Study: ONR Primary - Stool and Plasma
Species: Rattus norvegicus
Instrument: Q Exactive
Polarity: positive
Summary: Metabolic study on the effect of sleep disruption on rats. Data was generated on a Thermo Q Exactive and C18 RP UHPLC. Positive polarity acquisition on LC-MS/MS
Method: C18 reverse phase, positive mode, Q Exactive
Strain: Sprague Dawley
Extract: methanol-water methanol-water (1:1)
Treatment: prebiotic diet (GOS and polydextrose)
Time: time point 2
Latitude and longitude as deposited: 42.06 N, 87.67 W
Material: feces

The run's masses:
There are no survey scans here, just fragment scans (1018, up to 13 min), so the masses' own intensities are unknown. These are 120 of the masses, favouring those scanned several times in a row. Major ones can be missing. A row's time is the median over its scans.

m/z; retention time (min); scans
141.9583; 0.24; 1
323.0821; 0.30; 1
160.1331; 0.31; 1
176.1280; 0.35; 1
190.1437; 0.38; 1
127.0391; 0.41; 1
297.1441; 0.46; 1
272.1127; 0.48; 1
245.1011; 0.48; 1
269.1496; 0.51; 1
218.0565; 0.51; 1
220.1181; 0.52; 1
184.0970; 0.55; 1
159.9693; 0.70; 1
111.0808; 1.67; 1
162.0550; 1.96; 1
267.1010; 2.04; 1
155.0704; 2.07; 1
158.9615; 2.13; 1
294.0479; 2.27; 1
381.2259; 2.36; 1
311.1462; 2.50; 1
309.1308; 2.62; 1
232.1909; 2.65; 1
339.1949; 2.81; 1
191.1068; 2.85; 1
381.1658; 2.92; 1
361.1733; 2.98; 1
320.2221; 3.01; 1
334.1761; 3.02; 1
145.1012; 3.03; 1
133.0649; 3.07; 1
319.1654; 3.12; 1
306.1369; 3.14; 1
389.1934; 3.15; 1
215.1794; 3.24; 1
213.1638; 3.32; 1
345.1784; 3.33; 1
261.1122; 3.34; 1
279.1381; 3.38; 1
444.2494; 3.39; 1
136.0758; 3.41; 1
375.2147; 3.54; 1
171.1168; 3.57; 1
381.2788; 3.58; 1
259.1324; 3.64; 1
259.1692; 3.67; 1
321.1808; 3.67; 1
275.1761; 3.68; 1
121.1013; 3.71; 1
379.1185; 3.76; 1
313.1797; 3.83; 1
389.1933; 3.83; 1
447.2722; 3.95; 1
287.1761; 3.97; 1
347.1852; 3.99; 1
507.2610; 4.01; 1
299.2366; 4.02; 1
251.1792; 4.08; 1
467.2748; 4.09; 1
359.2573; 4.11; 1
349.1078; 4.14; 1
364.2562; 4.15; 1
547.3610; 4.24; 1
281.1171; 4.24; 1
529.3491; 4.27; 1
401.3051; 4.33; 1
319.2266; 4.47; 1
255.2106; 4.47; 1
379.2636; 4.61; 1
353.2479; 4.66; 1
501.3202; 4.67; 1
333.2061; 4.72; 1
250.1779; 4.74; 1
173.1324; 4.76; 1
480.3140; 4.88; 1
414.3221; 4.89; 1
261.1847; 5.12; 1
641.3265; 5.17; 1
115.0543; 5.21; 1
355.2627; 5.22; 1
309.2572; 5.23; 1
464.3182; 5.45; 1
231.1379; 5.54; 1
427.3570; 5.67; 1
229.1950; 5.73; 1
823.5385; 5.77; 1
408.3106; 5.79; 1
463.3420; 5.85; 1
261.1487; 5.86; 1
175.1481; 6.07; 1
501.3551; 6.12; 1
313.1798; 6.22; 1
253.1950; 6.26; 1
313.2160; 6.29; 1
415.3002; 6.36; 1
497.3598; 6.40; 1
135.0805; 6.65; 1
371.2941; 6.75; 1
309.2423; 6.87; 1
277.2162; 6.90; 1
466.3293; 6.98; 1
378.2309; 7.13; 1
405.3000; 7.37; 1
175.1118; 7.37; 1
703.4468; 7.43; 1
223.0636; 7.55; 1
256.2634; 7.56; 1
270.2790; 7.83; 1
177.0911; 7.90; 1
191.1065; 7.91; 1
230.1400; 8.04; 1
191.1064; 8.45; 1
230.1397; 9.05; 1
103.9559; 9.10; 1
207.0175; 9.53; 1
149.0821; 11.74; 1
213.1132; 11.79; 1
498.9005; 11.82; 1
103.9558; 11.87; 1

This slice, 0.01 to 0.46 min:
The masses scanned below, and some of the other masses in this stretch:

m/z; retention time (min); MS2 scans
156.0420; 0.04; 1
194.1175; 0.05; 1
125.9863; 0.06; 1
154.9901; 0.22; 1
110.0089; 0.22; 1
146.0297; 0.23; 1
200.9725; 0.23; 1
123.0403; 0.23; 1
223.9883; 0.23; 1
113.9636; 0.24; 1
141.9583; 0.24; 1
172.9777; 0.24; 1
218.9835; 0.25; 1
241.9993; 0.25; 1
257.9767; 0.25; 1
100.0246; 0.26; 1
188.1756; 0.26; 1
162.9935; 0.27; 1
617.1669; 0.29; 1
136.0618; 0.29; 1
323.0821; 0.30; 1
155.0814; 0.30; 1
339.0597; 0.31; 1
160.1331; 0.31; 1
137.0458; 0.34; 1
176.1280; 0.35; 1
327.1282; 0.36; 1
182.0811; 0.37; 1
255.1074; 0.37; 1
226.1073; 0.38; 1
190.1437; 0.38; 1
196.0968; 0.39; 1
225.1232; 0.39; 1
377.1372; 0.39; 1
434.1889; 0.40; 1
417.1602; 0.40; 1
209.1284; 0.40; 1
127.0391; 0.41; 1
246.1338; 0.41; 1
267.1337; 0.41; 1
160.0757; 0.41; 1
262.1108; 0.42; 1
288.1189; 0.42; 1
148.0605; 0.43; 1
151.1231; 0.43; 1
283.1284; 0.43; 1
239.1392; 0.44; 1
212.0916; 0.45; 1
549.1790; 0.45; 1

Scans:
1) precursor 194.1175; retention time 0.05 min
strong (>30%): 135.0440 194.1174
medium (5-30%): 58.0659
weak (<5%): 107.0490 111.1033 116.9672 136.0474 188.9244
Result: Tentatively (4-carboxyphenyl)methyl-trimethylazanium, C[N+](C)(C)Cc1ccc(C(=O)O)cc1 (C11H16NO2, [M]+). Confidence 0.58.
Fragment ions: m/z 194.1174 C11H16NO2+ precursor; m/z 135.0440 C8H7O2+ loss of C3H9N; m/z 107.0490 C7H7O+ loss of C4H9NO; m/z 58.0659 C3H8N+ loss of C8H8O2
Ranked candidates for C11H16NO2 [M]+: 0.58 (4-carboxyphenyl)methyl-trimethylazanium, C[N+](C)(C)Cc1ccc(C(=O)O)cc1; 0.06 (3-carboxyphenyl)methyl-trimethylazanium, C[N+](C)(C)Cc1cccc(C(=O)O)c1; 0.36 none of these

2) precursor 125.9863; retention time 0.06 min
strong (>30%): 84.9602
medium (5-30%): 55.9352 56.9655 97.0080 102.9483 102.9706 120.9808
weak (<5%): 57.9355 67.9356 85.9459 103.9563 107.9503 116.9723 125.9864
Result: Reads as inorganic or metal-containing ion. Confidence 0.80.

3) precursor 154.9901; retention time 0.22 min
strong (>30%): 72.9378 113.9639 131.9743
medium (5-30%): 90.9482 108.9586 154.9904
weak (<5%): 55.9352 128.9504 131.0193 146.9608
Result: Reads as inorganic or metal-containing ion. Confidence 0.80.

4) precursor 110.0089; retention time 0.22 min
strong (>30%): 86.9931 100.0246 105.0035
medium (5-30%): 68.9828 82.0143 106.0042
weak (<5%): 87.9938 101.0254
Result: Probably not a sample metabolite as such: magnesium adduct ion, MgC3H4NO2+. Confidence 0.96.

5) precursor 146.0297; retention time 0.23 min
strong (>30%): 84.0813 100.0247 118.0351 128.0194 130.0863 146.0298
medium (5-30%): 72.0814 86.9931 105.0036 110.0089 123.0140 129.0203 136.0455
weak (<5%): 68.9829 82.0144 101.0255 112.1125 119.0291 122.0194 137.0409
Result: Probably not a sample metabolite as such: magnesium adduct ion, MgC3H8NO4+. Confidence 0.67.

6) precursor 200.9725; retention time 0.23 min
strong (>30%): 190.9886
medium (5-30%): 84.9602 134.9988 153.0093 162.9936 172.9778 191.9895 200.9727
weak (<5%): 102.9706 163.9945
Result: Probably not a sample metabolite as such: calcium adduct ion, CaC8H3NO3+. Confidence 0.93.

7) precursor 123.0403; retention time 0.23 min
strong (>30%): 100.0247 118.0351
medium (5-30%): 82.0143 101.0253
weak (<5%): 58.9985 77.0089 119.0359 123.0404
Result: Probably not a sample metabolite as such: magnesium adduct ion, MgC4H7N2O+. Confidence 0.89.

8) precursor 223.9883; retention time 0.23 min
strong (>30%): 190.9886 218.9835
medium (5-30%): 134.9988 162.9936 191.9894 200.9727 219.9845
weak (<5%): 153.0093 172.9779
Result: Reads as metal adduct ion. Confidence 0.58.

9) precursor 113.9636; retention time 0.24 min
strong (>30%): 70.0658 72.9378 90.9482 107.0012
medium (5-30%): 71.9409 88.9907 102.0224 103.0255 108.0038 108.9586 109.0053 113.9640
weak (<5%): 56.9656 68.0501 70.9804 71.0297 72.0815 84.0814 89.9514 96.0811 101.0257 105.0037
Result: Probably not a sample metabolite as such: iron adduct ion, FeC2H4NO+. A better scan would help confirm this. Confidence 0.95.

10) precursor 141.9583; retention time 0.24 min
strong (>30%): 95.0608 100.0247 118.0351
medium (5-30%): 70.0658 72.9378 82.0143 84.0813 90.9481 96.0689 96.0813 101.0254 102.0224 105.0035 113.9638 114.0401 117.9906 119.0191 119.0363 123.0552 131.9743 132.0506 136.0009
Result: Reads as inorganic or metal-containing ion. A better scan would help confirm this. Confidence 0.66.

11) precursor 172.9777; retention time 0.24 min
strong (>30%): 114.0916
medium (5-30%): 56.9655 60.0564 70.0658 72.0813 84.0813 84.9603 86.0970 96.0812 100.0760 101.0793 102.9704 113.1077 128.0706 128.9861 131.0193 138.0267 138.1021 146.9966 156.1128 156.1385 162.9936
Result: Reads as inorganic or metal-containing ion. A better scan would help confirm this. Confidence 0.62.

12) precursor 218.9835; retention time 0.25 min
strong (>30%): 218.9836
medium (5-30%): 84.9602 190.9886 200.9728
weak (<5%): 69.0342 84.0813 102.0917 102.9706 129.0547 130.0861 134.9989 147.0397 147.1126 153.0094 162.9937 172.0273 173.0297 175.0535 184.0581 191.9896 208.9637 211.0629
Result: Reads as inorganic or metal-containing ion. A better scan would help confirm this. Confidence 0.78.

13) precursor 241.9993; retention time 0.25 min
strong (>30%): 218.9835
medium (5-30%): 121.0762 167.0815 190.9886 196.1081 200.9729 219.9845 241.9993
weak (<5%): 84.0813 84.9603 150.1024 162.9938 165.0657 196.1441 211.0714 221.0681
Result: Reads as inorganic or metal-containing ion. A better scan would help confirm this. Confidence 0.77.

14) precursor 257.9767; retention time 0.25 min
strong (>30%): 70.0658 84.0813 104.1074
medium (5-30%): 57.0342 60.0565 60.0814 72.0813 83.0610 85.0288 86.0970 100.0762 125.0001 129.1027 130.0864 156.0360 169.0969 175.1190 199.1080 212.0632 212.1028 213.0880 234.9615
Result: Reads as inorganic or metal-containing ion. A better scan would help confirm this. Confidence 0.78.

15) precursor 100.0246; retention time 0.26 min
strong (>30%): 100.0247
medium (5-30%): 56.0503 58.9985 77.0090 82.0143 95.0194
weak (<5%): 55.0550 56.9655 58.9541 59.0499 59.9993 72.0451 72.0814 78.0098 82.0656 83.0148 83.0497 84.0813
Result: Probably not a sample metabolite as such: magnesium adduct ion, MgC2H6NO2+. A better scan would help confirm this. Confidence 0.86.

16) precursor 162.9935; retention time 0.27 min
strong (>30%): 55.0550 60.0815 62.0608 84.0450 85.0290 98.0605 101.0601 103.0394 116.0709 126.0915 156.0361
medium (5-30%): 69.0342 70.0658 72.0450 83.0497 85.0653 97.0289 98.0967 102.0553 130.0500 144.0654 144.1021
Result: Small ions: 85.0290 C4H5O2+. Commonly read as 85.0290 (the acylcarnitine marker), though other structures fit.

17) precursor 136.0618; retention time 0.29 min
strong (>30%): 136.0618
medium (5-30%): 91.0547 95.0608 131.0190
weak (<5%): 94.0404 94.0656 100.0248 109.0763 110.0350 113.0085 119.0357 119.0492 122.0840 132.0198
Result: The ion is C5H6N5+.

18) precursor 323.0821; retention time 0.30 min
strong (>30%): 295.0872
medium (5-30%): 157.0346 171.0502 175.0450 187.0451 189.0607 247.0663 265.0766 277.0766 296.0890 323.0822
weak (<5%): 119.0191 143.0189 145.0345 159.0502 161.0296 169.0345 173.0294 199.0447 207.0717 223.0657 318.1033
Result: Losses from the precursor: CO to 295.0872, CH2O2 to 277.0766.

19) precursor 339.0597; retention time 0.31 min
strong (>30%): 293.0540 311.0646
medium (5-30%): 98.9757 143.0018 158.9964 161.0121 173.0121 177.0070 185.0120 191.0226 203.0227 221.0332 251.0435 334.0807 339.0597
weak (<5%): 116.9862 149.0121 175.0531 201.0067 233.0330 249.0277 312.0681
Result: Reads as metal adduct ion. Confidence 0.72.

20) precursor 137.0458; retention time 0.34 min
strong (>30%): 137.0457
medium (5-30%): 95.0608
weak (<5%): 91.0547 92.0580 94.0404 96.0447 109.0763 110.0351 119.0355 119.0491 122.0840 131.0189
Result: The ion is C5H5N4O+.

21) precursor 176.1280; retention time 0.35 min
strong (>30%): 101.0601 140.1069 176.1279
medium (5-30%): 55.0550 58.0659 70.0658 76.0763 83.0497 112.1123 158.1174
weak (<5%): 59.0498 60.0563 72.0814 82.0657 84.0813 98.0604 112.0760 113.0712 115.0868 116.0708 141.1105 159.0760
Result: Tentatively 5-(2-hydroxypropylamino)pentanoic acid, CC(O)CNCCCCC(=O)O (C8H17NO3, [M+H]+). Confidence 0.65.
Fragment ions: m/z 176.1279 C8H18NO3+ precursor; m/z 158.1174 C8H16NO2+ loss of H2O; m/z 140.1069 C8H14NO+ loss of 2 H2O; m/z 116.0708 C5H10NO2+ loss of C3H8O; m/z 112.1123 C7H14N+ loss of CH2O2 + H2O; m/z 112.0760 C6H10NO+; m/z 101.0601 C5H9O2+ loss of C3H9NO; m/z 83.0497 C5H7O+; m/z 82.0657 C5H8N+; m/z 76.0763 C3H10NO+ loss of C5H8O2; m/z 72.0814 C4H10N+ loss of C4H8O3; m/z 70.0658 C4H8N+ loss of C4H10O3; m/z 59.0498 C3H7O+ loss of C5H11NO2; m/z 58.0659 C3H8N+ loss of C5H10O3; m/z 55.0550 C4H7+ loss of C4H11NO3
Ranked candidates for C8H17NO3 [M+H]+: 0.65 5-(2-hydroxypropylamino)pentanoic acid, CC(O)CNCCCCC(=O)O; 0.35 none of these

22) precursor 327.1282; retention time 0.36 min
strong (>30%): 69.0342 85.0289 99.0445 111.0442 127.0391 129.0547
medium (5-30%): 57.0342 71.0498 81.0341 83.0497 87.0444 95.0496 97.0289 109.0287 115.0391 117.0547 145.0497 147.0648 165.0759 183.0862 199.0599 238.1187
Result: The ion is C12H23O10+. Confidence 1.00. Likely class: Fatty Acyls.
Fragment ions: m/z 199.0599 C9H11O5+; m/z 183.0862 C6H15O6+ loss of C6H8O4; m/z 165.0759 C6H13O5+ loss of C6H10O5; m/z 147.0648 C6H11O4+ loss of C6H12O6; m/z 145.0497 C6H9O4+ loss of C6H14O6; m/z 129.0547 C6H9O3+ loss of C6H14O7; m/z 127.0391 C6H7O3+; m/z 117.0547 C5H9O3+; m/z 115.0391 C5H7O3+; m/z 111.0442 C6H7O2+; m/z 109.0287 C6H5O2+; m/z 99.0445 C5H7O2+; m/z 97.0289 C5H5O2+; m/z 95.0496 C6H7O+; m/z 87.0444 C4H7O2+; m/z 85.0289 C4H5O2+; m/z 83.0497 C5H7O+; m/z 81.0341 C5H5O+; m/z 71.0498 C4H7O+; m/z 69.0342 C4H5O+; m/z 57.0342 C3H5O+
Ranked candidates for C12H24O11 [M+H-H2O]+: 0.28 maltitol, OCC(O)C(O)C(OC1OC(CO)C(O)C(O)C1O)C(O)CO; 0.03 alpha-Galf-(1->2)-Gal-OH, OCC(O)C(O)C(O)C(CO)OC1OC(C(O)CO)C(O)C1O; 0.69 none of these

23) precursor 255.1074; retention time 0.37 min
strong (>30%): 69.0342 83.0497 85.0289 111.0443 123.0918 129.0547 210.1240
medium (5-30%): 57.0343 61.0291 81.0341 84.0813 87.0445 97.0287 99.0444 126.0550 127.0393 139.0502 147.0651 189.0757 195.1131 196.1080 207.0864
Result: Small ions: 139.0502 C6H7N2O2+, 126.0550 C6H8NO2+, 123.0918 C7H11N2+, 87.0445 C4H7O2+, 85.0289 C4H5O2+, 84.0813 C5H10N+, 83.0497 C5H7O+, 81.0341 C5H5O+, 69.0342 C4H5O+, 61.0291 C2H5O2+, 57.0343 C3H5O+. Commonly read as 84.0813 (lysine or pipecolate immonium), though other structures fit.

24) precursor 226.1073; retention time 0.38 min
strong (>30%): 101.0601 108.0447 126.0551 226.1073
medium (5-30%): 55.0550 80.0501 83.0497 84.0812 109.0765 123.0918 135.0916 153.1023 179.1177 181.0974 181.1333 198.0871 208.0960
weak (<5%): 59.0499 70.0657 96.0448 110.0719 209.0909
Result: Ion C11H16NO4+, likely [M+H]+ of C11H15NO4; structure open. Confidence 0.79.
Fragment ions: m/z 226.1073 C11H16NO4+ precursor; m/z 126.0551 C6H8NO2+ loss of C5H8O2; m/z 108.0447 C6H6NO+ loss of C5H10O3; m/z 101.0601 C5H9O2+ loss of C6H7NO2; m/z 84.0812 C5H10N+ loss of C6H6O4; m/z 83.0497 C5H7O+ loss of C6H9NO3; m/z 80.0501 C5H6N+ loss of C6H10O4; m/z 70.0657 C4H8N+ loss of C7H8O4; m/z 59.0499 C3H7O+ loss of C8H9NO3; m/z 55.0550 C4H7+ loss of C7H9NO4
Ranked candidates for C11H15NO4 [M+H]+: 0.24 5-(3-hydroxy-2-methyl-4-oxo-1-pyridinyl)pentanoic acid, Cc1c(O)c(=O)ccn1CCCCC(=O)O; 0.76 none of these

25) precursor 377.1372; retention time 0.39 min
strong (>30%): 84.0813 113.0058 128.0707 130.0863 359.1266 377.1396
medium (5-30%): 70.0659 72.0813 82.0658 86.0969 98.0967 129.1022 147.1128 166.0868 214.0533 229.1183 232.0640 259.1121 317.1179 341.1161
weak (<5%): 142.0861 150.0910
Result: Losses from the precursor: H2O to 359.1266, 2 H2O to 341.1161. Tentative formulas, best first: C15H25N2O7S+ 0.78. The first would be C15H24N2O7S as [M+H]+. Assuming C15H25N2O7S+: assigned ions: 359.1266 C15H23N2O6S+, 341.1161 C15H21N2O5S+, 317.1179 C13H21N2O5S+, 259.1121 C11H19N2O3S+, 232.0640 C9H14NO4S+, 229.1183 C10H17N2O4+, 214.0533 C9H12NO3S+, 166.0868 C9H12NO2+, 150.0910 C9H12NO+, 147.1128 C6H15N2O2+, 142.0861 C7H12NO2+, 130.0863 C6H12NO2+, 129.1022 C6H13N2O+, 128.0707 C6H10NO2+, 113.0058 C5H5OS+, 98.0967 C6H12N+, 86.0969 C5H12N+, 84.0813 C5H10N+, 82.0658 C5H8N+, 72.0813 C4H10N+, 70.0659 C4H8N+.

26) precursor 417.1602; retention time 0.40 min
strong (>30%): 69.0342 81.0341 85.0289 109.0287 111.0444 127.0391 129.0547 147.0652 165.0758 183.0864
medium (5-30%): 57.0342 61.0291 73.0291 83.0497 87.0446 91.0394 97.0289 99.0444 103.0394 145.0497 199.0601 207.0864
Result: Ion C15H29O13+, likely [M+H]+ of C15H28O13; structure open. Confidence 0.97.
Fragment ions: m/z 207.0864 C8H15O6+; m/z 199.0601 C9H11O5+; m/z 183.0864 C6H15O6+; m/z 165.0758 C6H13O5+; m/z 147.0652 C6H11O4+; m/z 145.0497 C6H9O4+; m/z 129.0547 C6H9O3+; m/z 127.0391 C6H7O3+; m/z 111.0444 C6H7O2+; m/z 109.0287 C6H5O2+; m/z 103.0394 C4H7O3+; m/z 99.0444 C5H7O2+; m/z 97.0289 C5H5O2+; m/z 91.0394 C3H7O3+; m/z 87.0446 C4H7O2+; m/z 85.0289 C4H5O2+; m/z 83.0497 C5H7O+; m/z 81.0341 C5H5O+; m/z 73.0291 C3H5O2+; m/z 69.0342 C4H5O+; m/z 61.0291 C2H5O2+; m/z 57.0342 C3H5O+

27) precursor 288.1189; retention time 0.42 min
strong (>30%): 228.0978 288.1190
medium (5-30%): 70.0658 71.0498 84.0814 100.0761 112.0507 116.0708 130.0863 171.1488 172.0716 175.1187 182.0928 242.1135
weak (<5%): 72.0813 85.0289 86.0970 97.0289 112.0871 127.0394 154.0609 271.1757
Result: Level 4: C11H17N3O6 | [M+H]+.
Fragment ions: m/z 288.1190 C11H18N3O6+ precursor; m/z 242.1135 C10H16N3O4+ loss of CH2O2; m/z 228.0978 C9H14N3O4+ loss of C2H4O2; m/z 182.0928 C8H12N3O2+ loss of C3H6O4; m/z 172.0716 C6H10N3O3+ loss of C5H8O3; m/z 154.0609 C6H8N3O2+ loss of C5H10O4; m/z 130.0863 C6H12NO2+ loss of C5H6N2O4; m/z 127.0394 C6H7O3+ loss of C5H11N3O3; m/z 116.0708 C5H10NO2+ loss of C6H8N2O4; m/z 112.0871 C5H10N3+ loss of C6H8O6; m/z 112.0507 C4H6N3O+ loss of C7H12O5; m/z 100.0761 C5H10NO+ loss of C6H8N2O5; m/z 97.0289 C5H5O2+ loss of C6H13N3O4; m/z 86.0970 C5H12N+; m/z 85.0289 C4H5O2+; m/z 84.0814 C5H10N+; m/z 72.0813 C4H10N+; m/z 71.0498 C4H7O+; m/z 70.0658 C4H8N+

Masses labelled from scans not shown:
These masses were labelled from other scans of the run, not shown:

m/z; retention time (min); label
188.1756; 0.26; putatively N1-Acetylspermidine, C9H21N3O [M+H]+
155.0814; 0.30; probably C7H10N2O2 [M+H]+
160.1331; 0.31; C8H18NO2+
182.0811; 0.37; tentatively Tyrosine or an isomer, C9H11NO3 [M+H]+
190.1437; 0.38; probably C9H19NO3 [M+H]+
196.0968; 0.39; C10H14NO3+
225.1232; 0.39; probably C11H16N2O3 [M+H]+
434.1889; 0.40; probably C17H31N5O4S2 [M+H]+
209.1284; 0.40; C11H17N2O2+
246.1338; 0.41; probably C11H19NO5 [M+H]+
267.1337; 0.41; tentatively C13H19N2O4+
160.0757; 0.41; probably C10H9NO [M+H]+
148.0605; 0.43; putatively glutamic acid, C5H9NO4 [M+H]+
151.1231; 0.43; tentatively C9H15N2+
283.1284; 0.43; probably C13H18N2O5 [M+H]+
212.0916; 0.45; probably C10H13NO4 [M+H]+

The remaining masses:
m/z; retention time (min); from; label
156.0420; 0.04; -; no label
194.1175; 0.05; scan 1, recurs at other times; tentatively (4-carboxyphenyl)methyl-trimethylazanium, C11H16NO2 [M]+, usually a lab contaminant (perhaps background, or a peak's tail)
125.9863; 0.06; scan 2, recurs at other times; probably an inorganic or metal-containing ion (perhaps background, or a peak's tail)
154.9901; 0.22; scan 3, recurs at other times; probably an inorganic or metal-containing ion (perhaps background, or a peak's tail)
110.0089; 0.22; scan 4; probably a magnesium adduct ion
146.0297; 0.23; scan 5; probably a magnesium adduct ion
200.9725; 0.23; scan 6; probably a calcium adduct ion
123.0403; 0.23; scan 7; probably a magnesium adduct ion
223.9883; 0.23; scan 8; probably a metal adduct ion
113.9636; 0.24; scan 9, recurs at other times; probably an iron adduct ion (perhaps background, or a peak's tail)
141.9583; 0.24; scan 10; probably an inorganic or metal-containing ion
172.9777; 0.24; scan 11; probably an inorganic or metal-containing ion
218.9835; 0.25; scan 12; probably an inorganic or metal-containing ion
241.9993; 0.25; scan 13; probably an inorganic or metal-containing ion
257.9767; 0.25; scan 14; probably an inorganic or metal-containing ion
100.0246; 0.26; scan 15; probably a magnesium adduct ion
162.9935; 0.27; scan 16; no label
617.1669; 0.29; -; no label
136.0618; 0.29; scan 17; probably C5H6N5+
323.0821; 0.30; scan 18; no label
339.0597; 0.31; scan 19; probably a metal adduct ion
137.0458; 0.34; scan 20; probably C5H5N4O+
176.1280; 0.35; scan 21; tentatively 5-(2-hydroxypropylamino)pentanoic acid, C8H17NO3 [M+H]+
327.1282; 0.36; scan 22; C12H23O10+
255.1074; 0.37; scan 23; no label
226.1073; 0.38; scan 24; probably C11H15NO4 [M+H]+
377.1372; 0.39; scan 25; no label
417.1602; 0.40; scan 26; probably C15H28O13 [M+H]+
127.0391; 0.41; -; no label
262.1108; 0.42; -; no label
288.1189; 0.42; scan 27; probably C11H17N3O6 [M+H]+
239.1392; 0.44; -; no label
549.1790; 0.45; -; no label